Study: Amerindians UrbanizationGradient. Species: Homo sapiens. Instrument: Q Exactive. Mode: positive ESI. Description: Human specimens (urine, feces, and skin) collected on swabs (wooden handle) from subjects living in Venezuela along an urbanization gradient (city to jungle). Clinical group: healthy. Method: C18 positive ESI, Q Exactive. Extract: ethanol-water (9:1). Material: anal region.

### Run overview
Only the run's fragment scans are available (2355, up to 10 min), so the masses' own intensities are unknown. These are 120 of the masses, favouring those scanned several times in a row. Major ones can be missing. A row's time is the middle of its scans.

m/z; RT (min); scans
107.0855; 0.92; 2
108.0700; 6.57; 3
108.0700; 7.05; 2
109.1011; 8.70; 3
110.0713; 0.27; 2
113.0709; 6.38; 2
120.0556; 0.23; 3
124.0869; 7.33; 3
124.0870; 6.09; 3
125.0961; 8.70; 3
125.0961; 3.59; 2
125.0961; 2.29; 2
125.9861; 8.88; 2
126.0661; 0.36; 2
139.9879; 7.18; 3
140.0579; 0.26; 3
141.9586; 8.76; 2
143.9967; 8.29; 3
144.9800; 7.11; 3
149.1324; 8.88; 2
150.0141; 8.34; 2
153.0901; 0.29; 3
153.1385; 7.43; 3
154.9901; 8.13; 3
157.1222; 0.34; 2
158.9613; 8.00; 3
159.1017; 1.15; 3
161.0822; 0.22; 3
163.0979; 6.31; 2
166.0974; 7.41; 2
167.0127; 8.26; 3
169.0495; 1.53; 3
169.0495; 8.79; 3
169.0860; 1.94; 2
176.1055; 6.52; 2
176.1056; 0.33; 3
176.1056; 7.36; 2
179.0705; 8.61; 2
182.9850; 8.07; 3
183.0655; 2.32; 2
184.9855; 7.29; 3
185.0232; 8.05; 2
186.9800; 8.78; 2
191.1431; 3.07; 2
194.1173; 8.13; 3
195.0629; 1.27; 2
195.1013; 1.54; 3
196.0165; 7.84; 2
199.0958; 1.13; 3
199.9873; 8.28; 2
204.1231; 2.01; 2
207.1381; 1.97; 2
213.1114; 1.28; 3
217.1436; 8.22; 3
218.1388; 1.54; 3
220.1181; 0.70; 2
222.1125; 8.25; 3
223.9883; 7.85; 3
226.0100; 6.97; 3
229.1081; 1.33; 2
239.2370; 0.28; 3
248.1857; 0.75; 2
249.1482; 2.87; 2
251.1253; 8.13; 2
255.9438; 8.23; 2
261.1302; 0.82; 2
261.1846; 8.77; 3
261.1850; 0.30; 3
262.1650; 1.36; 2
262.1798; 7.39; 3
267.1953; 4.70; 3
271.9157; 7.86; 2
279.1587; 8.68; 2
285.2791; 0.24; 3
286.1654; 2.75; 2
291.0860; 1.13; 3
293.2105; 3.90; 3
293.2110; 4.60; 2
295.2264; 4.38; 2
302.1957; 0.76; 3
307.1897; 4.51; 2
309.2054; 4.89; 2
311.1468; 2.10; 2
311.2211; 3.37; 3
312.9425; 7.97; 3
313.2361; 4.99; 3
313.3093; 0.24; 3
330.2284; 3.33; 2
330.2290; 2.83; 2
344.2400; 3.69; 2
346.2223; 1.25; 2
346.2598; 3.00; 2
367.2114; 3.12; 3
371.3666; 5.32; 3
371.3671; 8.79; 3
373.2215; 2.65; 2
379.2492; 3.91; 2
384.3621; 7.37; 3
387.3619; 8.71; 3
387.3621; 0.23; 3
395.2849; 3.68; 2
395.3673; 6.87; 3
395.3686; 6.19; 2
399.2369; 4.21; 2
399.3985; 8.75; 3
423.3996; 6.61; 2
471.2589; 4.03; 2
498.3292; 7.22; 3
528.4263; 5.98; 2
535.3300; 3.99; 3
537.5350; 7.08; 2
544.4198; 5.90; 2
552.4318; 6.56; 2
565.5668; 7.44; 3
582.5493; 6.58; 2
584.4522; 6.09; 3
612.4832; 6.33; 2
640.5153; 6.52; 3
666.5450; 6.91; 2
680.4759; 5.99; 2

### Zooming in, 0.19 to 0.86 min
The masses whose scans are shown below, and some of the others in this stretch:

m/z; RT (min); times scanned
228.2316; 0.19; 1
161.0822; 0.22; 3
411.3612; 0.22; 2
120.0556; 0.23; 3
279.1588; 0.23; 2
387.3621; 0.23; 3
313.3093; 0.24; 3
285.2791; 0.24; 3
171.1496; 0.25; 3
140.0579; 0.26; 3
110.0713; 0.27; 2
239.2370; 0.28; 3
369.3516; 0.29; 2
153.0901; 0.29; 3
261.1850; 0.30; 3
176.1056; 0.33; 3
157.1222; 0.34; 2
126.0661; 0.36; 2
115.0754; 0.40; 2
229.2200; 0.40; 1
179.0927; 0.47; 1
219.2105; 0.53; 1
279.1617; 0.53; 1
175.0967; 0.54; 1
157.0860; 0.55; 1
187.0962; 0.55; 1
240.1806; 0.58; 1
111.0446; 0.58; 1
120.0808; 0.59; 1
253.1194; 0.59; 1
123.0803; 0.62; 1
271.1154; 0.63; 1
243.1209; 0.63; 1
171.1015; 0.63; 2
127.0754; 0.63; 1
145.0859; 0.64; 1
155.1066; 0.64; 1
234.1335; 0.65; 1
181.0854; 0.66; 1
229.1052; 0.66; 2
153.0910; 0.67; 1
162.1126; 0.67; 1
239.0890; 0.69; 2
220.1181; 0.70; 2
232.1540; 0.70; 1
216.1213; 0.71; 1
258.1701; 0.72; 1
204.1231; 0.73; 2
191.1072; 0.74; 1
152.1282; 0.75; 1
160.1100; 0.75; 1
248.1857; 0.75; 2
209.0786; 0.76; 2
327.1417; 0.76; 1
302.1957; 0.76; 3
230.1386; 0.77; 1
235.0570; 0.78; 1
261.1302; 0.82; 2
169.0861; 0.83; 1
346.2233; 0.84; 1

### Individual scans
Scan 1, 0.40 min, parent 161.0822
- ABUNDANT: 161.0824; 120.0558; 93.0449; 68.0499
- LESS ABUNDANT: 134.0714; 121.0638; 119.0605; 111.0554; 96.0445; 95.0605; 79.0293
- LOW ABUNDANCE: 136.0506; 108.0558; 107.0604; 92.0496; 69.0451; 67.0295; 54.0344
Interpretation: Ion formula C8H9N4+; adduct and structure open. (p = 1.00).
Peaks: 161.0824 C8H9N4+ precursor; 134.0714 C7H8N3+ (HCN lost); 121.0638 C6H7N3+•; 120.0558 C6H6N3+ (C2H3N lost); 119.0605 C7H7N2+ (CH2N2 lost); 108.0558 C5H6N3+ (C3H3N lost); 107.0604 C6H7N2+ (C2H2N2 lost); 95.0605 C5H7N2+ (C3H2N2 lost); 93.0449 C5H5N2+ (C3H4N2 lost); 92.0496 C6H6N+ (C2H3N3 lost); 79.0293 C4H3N2+ (C4H6N2 lost); 69.0451 C3H5N2+ (C5H4N2 lost); 68.0499 C4H6N+ (C4H3N3 lost); 67.0295 C3H3N2+ (C5H6N2 lost); 54.0344 C3H4N+

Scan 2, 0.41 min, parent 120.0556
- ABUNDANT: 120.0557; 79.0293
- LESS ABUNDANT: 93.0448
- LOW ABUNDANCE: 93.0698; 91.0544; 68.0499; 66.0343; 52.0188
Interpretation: Ion formula C6H6N3+; adduct and structure open. (p = 1.00).
Peaks: 120.0557 C6H6N3+ precursor; 93.0448 C5H5N2+ (HCN lost); 79.0293 C4H3N2+ (C2H3N lost); 66.0343 C4H4N+ (C2H2N2 lost); 52.0188 C3H2N+ (C3H4N2 lost)

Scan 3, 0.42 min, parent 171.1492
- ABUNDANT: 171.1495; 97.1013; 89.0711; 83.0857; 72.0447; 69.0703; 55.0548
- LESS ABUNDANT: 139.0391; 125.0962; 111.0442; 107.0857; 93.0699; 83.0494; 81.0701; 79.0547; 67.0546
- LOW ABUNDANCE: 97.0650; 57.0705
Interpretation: C9H19N2O+; most likely C9H18N2O as [M+H]+. No structure assigned. (p = 0.96).
Peaks: 171.1495 C9H19N2O+ precursor; 107.0857 C8H11+; 97.1013 C7H13+ (C2H6N2O lost); 97.0650 C6H9O+ (C3H10N2 lost); 93.0699 C7H9+; 89.0711 C3H9N2O+ (C6H10 lost); 83.0857 C6H11+ (C3H8N2O lost); 83.0494 C5H7O+ (C4H12N2 lost); 81.0701 C6H9+ (C3H10N2O lost); 79.0547 C6H7+; 72.0447 C3H6NO+ (C6H13N lost); 69.0703 C5H9+; 67.0546 C5H7+; 57.0705 C4H9+; 55.0548 C4H7+
Chance of each structure for C9H18N2O [M+H]+: 22% 3-Cyclohexyl-1,1-dimethylurea, CN(C)C(=O)NC1CCCCC1; 78% none of these

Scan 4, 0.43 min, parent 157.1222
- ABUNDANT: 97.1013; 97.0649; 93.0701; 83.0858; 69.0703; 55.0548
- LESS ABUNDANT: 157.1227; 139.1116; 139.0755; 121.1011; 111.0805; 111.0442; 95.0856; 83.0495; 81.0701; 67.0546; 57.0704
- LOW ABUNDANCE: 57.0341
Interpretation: C9H17O2+; most likely C9H16O2 as [M+H]+. No structure assigned. (p = 0.97).
Peaks: 157.1227 C9H17O2+ precursor; 139.1116 C9H15O+ (H2O lost); 111.0805 C7H11O+ (C2H6O lost); 97.1013 C7H13+ (C2H4O2 lost); 97.0649 C6H9O+ (C3H8O lost); 95.0856 C7H11+ (C2H6O2 lost); 93.0701 C7H9+; 83.0858 C6H11+ (C3H6O2 lost); 83.0495 C5H7O+ (C4H10O lost); 81.0701 C6H9+ (C3H8O2 lost); 69.0703 C5H9+ (C4H8O2 lost); 67.0546 C5H7+ (C4H10O2 lost); 57.0704 C4H9+; 57.0341 C3H5O+; 55.0548 C4H7+
Chance of each structure for C9H16O2 [M+H]+: 7% Hept-trans-2-en-1-yl acetate, CCCCC=CCOC(C)=O; 6% hex-2-en-1-yl propanoate, CCCC=CCOC(=O)CC; 4% Delta-nonalactone, CCCCC1CCCC(=O)O1; 3% Allyl hexanoate, C=CCOC(=O)CCCCC; 80% none of these

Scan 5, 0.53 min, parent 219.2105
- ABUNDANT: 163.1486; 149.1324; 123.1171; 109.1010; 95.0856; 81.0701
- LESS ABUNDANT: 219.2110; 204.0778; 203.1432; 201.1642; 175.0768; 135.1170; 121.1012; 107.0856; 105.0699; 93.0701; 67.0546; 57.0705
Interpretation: Ion formula C16H27+; adduct and structure open. (p = 0.99).
Peaks: 219.2110 C16H27+ precursor; 163.1486 C12H19+ (C4H8 lost); 149.1324 C11H17+ (C5H10 lost); 135.1170 C10H15+ (C6H12 lost); 123.1171 C9H15+ (C7H12 lost); 109.1010 C8H13+; 107.0856 C8H11+; 105.0699 C8H9+; 95.0856 C7H11+; 93.0701 C7H9+; 81.0701 C6H9+; 67.0546 C5H7+; 57.0705 C4H9+

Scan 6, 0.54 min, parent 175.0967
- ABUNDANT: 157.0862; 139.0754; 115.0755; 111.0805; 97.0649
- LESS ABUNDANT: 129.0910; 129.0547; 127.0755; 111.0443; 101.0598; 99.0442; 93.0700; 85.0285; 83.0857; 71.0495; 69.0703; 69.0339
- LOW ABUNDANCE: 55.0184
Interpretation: C8H15O4+; most likely C8H14O4 as [M+H]+. No structure assigned. (p = 0.92).
Peaks: 157.0862 C8H13O3+ (H2O lost); 139.0754 C8H11O2+ (2 H2O lost); 129.0910 C7H13O2+ (CH2O2 lost); 129.0547 C6H9O3+ (C2H6O lost); 127.0755 C7H11O2+ (CH4O2 lost); 115.0755 C6H11O2+ (C2H4O2 lost); 111.0805 C7H11O+ (CH2O2 + H2O lost); 111.0443 C6H7O2+; 101.0598 C5H9O2+ (C3H6O2 lost); 99.0442 C5H7O2+ (C3H8O2 lost); 97.0649 C6H9O+ (C2H6O3 lost); 93.0700 C7H9+; 85.0285 C4H5O2+ (C4H10O2 lost); 83.0857 C6H11+ (C2H4O4 lost); 71.0495 C4H7O+; 69.0703 C5H9+; 69.0339 C4H5O+; 55.0184 C3H3O+

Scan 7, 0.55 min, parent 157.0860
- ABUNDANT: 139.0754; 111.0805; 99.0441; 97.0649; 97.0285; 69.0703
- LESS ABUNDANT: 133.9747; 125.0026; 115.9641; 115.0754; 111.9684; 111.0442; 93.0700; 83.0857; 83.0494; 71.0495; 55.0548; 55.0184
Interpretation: Comes out with scan 6, and together they fit one molecule, C8H14O4, as [M+H]+ there and [M+H-H2O]+ here. So this ion is probably C8H13O3+.
Peaks: 139.0754 C8H11O2+ (H2O lost); 115.0754 C6H11O2+ (C2H2O lost); 111.0805 C7H11O+ (CH2O2 lost); 111.0442 C6H7O2+ (C2H6O lost); 99.0441 C5H7O2+ (C3H6O lost); 97.0649 C6H9O+ (C2H4O2 lost); 97.0285 C5H5O2+ (C3H8O lost); 93.0700 C7H9+ (CH2O2 + H2O lost); 83.0857 C6H11+ (C2H2O3 lost); 83.0494 C5H7O+ (C3H6O2 lost); 71.0495 C4H7O+ (C4H6O2 lost); 69.0703 C5H9+ (C3H4O3 lost); 55.0548 C4H7+; 55.0184 C3H3O+

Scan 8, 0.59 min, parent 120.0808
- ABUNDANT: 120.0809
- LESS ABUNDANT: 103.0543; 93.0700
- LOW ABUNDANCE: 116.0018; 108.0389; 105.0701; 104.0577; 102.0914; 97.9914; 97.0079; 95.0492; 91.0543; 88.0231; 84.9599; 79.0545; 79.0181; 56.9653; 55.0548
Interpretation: Ion formula C8H10N+; adduct and structure open. (p = 1.00).
Peaks: 120.0809 C8H10N+ precursor; 103.0543 C8H7+ (NH3 lost); 93.0700 C7H9+ (HCN lost); 91.0543 C7H7+ (CH3N lost); 79.0545 C6H7+ (C2H3N lost); 55.0548 C4H7+ (C4H3N lost)

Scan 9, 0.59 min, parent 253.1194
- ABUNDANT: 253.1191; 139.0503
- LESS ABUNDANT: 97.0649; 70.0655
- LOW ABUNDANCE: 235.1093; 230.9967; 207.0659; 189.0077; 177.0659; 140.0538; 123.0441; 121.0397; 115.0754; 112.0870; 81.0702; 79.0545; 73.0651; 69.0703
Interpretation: C12H17N2O4+; most likely C12H16N2O4 as [M+H]+. No structure assigned. (p = 0.95).
Peaks: 253.1191 C12H17N2O4+ precursor; 235.1093 C12H15N2O3+ (H2O lost); 177.0659 C9H9N2O2+ (C3H8O2 lost); 139.0503 C6H7N2O2+; 121.0397 C6H5N2O+; 97.0649 C6H9O+; 73.0651 C4H9O+; 70.0655 C4H8N+; 69.0703 C5H9+

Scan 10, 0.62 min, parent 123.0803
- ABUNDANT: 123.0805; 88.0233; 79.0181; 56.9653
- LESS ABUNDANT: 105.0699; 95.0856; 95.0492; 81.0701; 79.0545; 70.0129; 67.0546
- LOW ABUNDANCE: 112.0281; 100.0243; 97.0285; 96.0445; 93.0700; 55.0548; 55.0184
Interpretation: C8H11O+; most likely C8H10O as [M+H]+. No structure assigned. (p = 0.96).
Peaks: 105.0699 C8H9+ (H2O lost); 95.0856 C7H11+ (CO lost); 95.0492 C6H7O+ (C2H4 lost); 93.0700 C7H9+ (CH2O lost); 81.0701 C6H9+ (C2H2O lost); 79.0545 C6H7+ (C2H4O lost); 79.0181 C5H3O+ (C3H8 lost); 67.0546 C5H7+ (C3H4O lost); 55.0184 C3H3O+ (C5H8 lost)

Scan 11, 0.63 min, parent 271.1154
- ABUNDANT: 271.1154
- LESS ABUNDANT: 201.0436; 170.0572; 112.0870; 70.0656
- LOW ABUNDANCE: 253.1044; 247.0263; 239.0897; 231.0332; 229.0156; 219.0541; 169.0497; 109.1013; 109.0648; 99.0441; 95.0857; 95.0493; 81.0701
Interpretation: Neutral losses: H2O to 253.1044, CH4O to 239.0897. Small ions: 109.1013 C8H13+, 95.0857 C7H11+, 81.0701 C6H9+, 70.0656 C4H8N+.

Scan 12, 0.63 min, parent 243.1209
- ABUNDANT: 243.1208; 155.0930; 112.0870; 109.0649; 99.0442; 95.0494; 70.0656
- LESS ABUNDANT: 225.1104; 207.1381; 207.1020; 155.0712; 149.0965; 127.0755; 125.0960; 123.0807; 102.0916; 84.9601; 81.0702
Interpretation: Neutral losses: H2O to 225.1104. Small ions: 102.0916 C5H12NO+, 81.0702 C6H9+, 70.0656 C4H8N+.

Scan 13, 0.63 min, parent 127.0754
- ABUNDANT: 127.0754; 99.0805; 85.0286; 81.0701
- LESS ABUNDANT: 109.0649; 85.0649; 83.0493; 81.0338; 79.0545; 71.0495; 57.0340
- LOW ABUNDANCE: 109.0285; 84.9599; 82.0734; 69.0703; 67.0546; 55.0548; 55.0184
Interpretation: Ion formula C7H11O2+; adduct and structure open. (p = 1.00).
Peaks: 127.0754 C7H11O2+ precursor; 109.0649 C7H9O+ (H2O lost); 99.0805 C6H11O+ (CO lost); 85.0649 C5H9O+ (C2H2O lost); 85.0286 C4H5O2+ (C3H6 lost); 83.0493 C5H7O+ (C2H4O lost); 81.0701 C6H9+ (CH2O2 lost); 81.0338 C5H5O+ (C2H6O lost); 79.0545 C6H7+ (CH4O2 lost); 71.0495 C4H7O+ (C3H4O lost); 67.0546 C5H7+ (C2H4O2 lost); 57.0340 C3H5O+ (C4H6O lost); 55.0184 C3H3O+ (C4H8O lost)

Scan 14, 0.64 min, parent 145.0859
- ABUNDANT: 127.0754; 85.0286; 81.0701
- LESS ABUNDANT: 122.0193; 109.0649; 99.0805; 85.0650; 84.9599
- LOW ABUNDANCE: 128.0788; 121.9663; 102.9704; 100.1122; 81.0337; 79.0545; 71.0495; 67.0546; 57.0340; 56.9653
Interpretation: C7H13O3+; most likely C7H12O3 as [M+H]+. No structure assigned. (p = 0.94).
Peaks: 127.0754 C7H11O2+ (H2O lost); 109.0649 C7H9O+ (2 H2O lost); 99.0805 C6H11O+ (CH2O2 lost); 85.0650 C5H9O+ (C2H4O2 lost); 85.0286 C4H5O2+ (C3H8O lost); 81.0701 C6H9+ (CH2O2 + H2O lost); 79.0545 C6H7+; 71.0495 C4H7O+ (C3H6O2 lost); 67.0546 C5H7+ (C2H6O3 lost)

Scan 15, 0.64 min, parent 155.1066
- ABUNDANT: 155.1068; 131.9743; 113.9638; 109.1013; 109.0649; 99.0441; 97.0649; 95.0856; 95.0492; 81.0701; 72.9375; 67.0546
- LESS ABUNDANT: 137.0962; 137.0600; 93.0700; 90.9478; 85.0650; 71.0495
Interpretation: C9H15O2+; most likely C9H14O2 as [M+H]+. No structure assigned. (p = 0.95).
Peaks: 155.1068 C9H15O2+ precursor; 137.0962 C9H13O+ (H2O lost); 109.1013 C8H13+ (CH2O2 lost); 109.0649 C7H9O+ (C2H6O lost); 99.0441 C5H7O2+ (C4H8 lost); 97.0649 C6H9O+ (C3H6O lost); 95.0856 C7H11+ (C2H4O2 lost); 95.0492 C6H7O+ (C3H8O lost); 93.0700 C7H9+ (C2H6O2 lost); 85.0650 C5H9O+ (C4H6O lost); 81.0701 C6H9+ (C3H6O2 lost); 71.0495 C4H7O+ (C5H8O lost); 67.0546 C5H7+ (C4H8O2 lost)
Chance of each structure for C9H14O2 [M+H]+: 6% 4-methyloct-3-ene-2,7-dione, CC(=O)C=C(C)CCC(C)=O; 6% 3-methyloct-3-ene-2,7-dione, CC(=O)CCC=C(C)C(C)=O; 88% none of these

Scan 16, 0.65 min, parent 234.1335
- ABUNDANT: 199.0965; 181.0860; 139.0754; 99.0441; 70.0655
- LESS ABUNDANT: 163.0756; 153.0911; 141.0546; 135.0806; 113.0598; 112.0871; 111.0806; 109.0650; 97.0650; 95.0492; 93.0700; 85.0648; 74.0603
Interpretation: Ion formula C10H20NO5+; adduct and structure open. (p = 1.00).
Peaks: 199.0965 C10H15O4+ (H2O + NH3 lost); 181.0860 C10H13O3+ (2 H2O + NH3 lost); 163.0756 C10H11O2+; 153.0911 C9H13O2+; 141.0546 C7H9O3+; 139.0754 C8H11O2+; 113.0598 C6H9O2+; 111.0806 C7H11O+; 109.0650 C7H9O+; 99.0441 C5H7O2+; 97.0650 C6H9O+; 95.0492 C6H7O+; 93.0700 C7H9+; 85.0648 C5H9O+

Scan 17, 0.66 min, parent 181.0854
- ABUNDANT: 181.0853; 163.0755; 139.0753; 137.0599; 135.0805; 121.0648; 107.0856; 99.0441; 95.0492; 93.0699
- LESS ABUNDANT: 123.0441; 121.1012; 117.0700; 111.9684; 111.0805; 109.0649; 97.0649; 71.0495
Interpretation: Ion formula C10H13O3+; adduct and structure open. (p = 1.00).
Peaks: 181.0853 C10H13O3+ precursor; 163.0755 C10H11O2+ (H2O lost); 139.0753 C8H11O2+ (C2H2O lost); 137.0599 C8H9O2+ (C2H4O lost); 123.0441 C7H7O2+ (C3H6O lost); 121.0648 C8H9O+ (C2H4O2 lost); 117.0700 C9H9+ (CH2O2 + H2O lost); 111.0805 C7H11O+ (C3H2O2 lost); 109.0649 C7H9O+ (C3H4O2 lost); 107.0856 C8H11+ (C2H2O3 lost); 99.0441 C5H7O2+ (C5H6O lost); 97.0649 C6H9O+ (C4H4O2 lost); 95.0492 C6H7O+ (C4H6O2 lost); 93.0699 C7H9+ (C3H4O3 lost); 71.0495 C4H7O+

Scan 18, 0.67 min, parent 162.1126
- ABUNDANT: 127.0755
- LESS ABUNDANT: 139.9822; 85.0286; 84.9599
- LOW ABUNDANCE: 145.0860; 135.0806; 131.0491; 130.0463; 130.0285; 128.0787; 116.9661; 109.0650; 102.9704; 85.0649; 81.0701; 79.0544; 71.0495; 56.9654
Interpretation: Elutes with scan 14, and the two masses fit one molecule, C7H12O3, as [M+H]+ there and [M+NH4]+ here. That would make the ion C7H16NO3+.
Peaks: 127.0755 C7H11O2+ (H2O + NH3 lost); 109.0650 C7H9O+ (2 H2O + NH3 lost); 85.0286 C4H5O2+; 81.0701 C6H9+
Chance of each structure for C7H12O3 [M+NH4]+: 24% 5-(2-hydroxypropyl)oxolan-2-one, CC(O)CC1CCC(=O)O1; 4% 3-(oxolan-2-yl)propanoic acid, O=C(O)CCC1CCCO1; 72% none of these

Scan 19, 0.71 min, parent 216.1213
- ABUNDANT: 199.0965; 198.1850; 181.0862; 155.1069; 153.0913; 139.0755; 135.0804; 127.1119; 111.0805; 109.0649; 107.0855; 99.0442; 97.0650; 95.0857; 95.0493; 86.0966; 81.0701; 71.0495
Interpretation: Ion formula C10H18NO4+; adduct and structure open. (p = 1.00).
Peaks: 199.0965 C10H15O4+ (NH3 lost); 181.0862 C10H13O3+ (H2O + NH3 lost); 155.1069 C9H15O2+ (CH3NO2 lost); 153.0913 C9H13O2+ (CH5NO2 lost); 139.0755 C8H11O2+ (C2H7NO2 lost); 127.1119 C8H15O+ (C2H3NO3 lost); 111.0805 C7H11O+; 109.0649 C7H9O+; 107.0855 C8H11+; 99.0442 C5H7O2+; 97.0650 C6H9O+; 95.0857 C7H11+; 95.0493 C6H7O+; 81.0701 C6H9+; 71.0495 C4H7O+

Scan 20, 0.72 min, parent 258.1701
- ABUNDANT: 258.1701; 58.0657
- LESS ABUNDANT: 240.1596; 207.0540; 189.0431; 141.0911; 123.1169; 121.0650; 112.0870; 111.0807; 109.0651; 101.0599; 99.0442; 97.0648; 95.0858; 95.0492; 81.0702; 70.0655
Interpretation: Ion formula C13H24NO4+; adduct and structure open. (p = 0.98).
Peaks: 258.1701 C13H24NO4+ precursor; 240.1596 C13H22NO3+ (H2O lost); 141.0911 C8H13O2+; 123.1169 C9H15+; 121.0650 C8H9O+; 111.0807 C7H11O+; 109.0651 C7H9O+; 101.0599 C5H9O2+; 99.0442 C5H7O2+; 97.0648 C6H9O+; 95.0858 C7H11+; 95.0492 C6H7O+; 81.0702 C6H9+

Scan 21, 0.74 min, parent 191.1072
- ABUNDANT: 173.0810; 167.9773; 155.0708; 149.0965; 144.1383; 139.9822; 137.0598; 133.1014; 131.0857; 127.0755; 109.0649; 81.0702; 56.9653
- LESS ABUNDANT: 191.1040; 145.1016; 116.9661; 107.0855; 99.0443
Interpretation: Ion formula C12H15O2+; adduct and structure open. (p = 0.97).
Peaks: 145.1016 C11H13+ (CH2O2 lost); 137.0598 C8H9O2+ (C4H6 lost); 131.0857 C10H11+ (C2H4O2 lost); 127.0755 C7H11O2+ (C5H4 lost); 109.0649 C7H9O+ (C5H6O lost); 107.0855 C8H11+ (C4H4O2 lost); 99.0443 C5H7O2+ (C7H8 lost); 81.0702 C6H9+

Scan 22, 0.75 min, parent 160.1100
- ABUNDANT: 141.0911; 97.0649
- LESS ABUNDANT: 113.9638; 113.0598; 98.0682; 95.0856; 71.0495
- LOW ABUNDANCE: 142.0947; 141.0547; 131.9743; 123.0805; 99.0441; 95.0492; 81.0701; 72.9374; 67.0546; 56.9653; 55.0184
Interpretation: Small ions: 95.0856 C7H11+, 81.0701 C6H9+, 71.0495 C4H7O+.

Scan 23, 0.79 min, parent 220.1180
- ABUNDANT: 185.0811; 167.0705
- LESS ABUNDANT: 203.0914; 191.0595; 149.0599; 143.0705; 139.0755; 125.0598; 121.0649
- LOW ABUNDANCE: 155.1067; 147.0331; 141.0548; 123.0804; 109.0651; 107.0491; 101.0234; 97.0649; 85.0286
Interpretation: Ion formula C9H18NO5+; adduct and structure open. (p = 1.00).
Peaks: 203.0914 C9H15O5+ (NH3 lost); 185.0811 C9H13O4+ (H2O + NH3 lost); 167.0705 C9H11O3+ (2 H2O + NH3 lost); 149.0599 C9H9O2+; 143.0705 C7H11O3+ (C2H7NO2 lost); 141.0548 C7H9O3+; 139.0755 C8H11O2+; 125.0598 C7H9O2+; 121.0649 C8H9O+; 109.0651 C7H9O+; 107.0491 C7H7O+; 101.0234 C4H5O3+; 97.0649 C6H9O+; 85.0286 C4H5O2+

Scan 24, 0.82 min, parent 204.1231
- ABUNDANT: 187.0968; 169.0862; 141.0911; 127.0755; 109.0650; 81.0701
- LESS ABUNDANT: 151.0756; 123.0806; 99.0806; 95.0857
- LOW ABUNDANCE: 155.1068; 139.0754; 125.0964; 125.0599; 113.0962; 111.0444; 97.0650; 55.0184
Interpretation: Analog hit: gamma-Octanolactone | CCCCC1CCC(=O)O1 | [M+NH4]+ | delta +43.9898 | +CO2. Likely C9H14O4, observed as [M+NH4]+. The scaffold is a hypothesis.
Peaks: 187.0968 C9H15O4+ (NH3 lost); 169.0862 C9H13O3+ (H2O + NH3 lost); 151.0756 C9H11O2+ (2 H2O + NH3 lost); 141.0911 C8H13O2+ (CH5NO2 lost); 127.0755 C7H11O2+ (C2H7NO2 lost); 125.0599 C7H9O2+; 111.0444 C6H7O2+; 81.0701 C6H9+; 55.0184 C3H3O+

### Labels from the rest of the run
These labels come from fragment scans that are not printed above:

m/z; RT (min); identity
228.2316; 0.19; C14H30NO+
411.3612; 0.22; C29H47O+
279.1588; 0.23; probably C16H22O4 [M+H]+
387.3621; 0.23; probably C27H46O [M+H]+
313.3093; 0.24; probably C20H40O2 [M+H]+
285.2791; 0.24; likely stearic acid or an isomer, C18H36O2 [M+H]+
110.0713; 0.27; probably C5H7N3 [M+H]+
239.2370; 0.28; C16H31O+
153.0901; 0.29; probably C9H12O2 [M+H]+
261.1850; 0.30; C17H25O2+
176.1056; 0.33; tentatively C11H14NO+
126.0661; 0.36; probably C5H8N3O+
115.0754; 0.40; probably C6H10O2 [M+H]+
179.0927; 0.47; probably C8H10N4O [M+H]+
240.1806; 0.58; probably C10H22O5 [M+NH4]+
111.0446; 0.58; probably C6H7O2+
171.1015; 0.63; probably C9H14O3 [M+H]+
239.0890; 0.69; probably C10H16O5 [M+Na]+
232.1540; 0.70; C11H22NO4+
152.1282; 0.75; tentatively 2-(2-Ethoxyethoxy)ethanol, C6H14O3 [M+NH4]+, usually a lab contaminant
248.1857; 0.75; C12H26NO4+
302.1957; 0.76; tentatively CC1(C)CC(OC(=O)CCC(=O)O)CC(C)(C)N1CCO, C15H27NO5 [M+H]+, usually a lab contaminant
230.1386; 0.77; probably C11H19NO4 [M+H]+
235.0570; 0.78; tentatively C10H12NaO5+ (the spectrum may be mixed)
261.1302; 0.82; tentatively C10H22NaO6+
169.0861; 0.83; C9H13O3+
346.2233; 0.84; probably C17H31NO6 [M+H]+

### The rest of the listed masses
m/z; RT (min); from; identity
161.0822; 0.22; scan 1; C8H9N4+
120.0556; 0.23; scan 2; C6H6N3+
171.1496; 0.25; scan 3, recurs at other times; probably C9H18N2O [M+H]+ (perhaps background, or a peak's tail)
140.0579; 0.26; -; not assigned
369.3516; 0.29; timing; probably [M+H-H2O]+ of the molecule that gives 387.3621 (C27H46O)
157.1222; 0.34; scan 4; probably C9H16O2 [M+H]+
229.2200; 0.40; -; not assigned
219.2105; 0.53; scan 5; C16H27+
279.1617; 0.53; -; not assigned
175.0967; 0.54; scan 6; probably C8H14O4 [M+H]+
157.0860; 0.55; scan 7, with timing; probably [M+H-H2O]+ of the molecule that gives 175.0967 (C8H14O4)
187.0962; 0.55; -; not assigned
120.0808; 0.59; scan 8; C8H10N+
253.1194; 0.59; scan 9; probably C12H16N2O4 [M+H]+
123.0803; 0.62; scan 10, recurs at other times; probably C8H10O [M+H]+ (perhaps background, or a peak's tail)
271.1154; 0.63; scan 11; not assigned
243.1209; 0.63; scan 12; not assigned
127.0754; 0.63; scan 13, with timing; probably [M+H-H2O]+ of the molecule that gives 145.0859 (C7H12O3)
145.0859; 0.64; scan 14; probably C7H12O3 [M+H]+
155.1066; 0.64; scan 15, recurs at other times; probably C9H14O2 [M+H]+ (perhaps background, or a peak's tail)
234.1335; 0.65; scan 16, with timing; probably [M+NH4]+ of the molecule that gives 239.0890 (C10H16O5)
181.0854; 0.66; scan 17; C10H13O3+
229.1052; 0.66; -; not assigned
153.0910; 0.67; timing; probably [M+H-H2O]+ of the molecule that gives 171.1015 (C9H14O3)
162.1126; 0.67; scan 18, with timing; probably [M+NH4]+ of the molecule that gives 145.0859 (C7H12O3)
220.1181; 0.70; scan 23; C9H18NO5+
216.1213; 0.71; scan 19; C10H18NO4+
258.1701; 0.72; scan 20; C13H24NO4+
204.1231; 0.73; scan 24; probably C9H14O4 [M+NH4]+
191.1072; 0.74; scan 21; C12H15O2+
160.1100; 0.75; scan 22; not assigned
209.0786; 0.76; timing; probably [M+Na]+ of the molecule that gives 204.1231 (C9H14O4)
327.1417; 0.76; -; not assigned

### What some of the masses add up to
- At 0.23 min, 2 masses probably come from one molecule, C27H46O: 387.3621 [M+H]+ and 369.3516 [M+H-H2O]+.
- At 0.54 min, 2 masses probably come from one molecule, C8H14O4: 175.0967 [M+H]+ and 157.0860 [M+H-H2O]+.
- At 0.63 min, 2 masses probably come from one molecule, C9H14O3: 171.1015 [M+H]+ and 153.0910 [M+H-H2O]+.
- At 0.64 min, 3 masses probably come from one molecule, C7H12O3: 145.0859 [M+H]+, 162.1126 [M+NH4]+ and 127.0754 [M+H-H2O]+.
- At 0.69 min, 2 masses probably come from one molecule, C10H16O5: 239.0890 [M+Na]+ and 234.1335 [M+NH4]+.
- At 0.73 min, 2 masses probably come from one molecule, C9H14O4: 204.1231 [M+NH4]+ and 209.0786 [M+Na]+.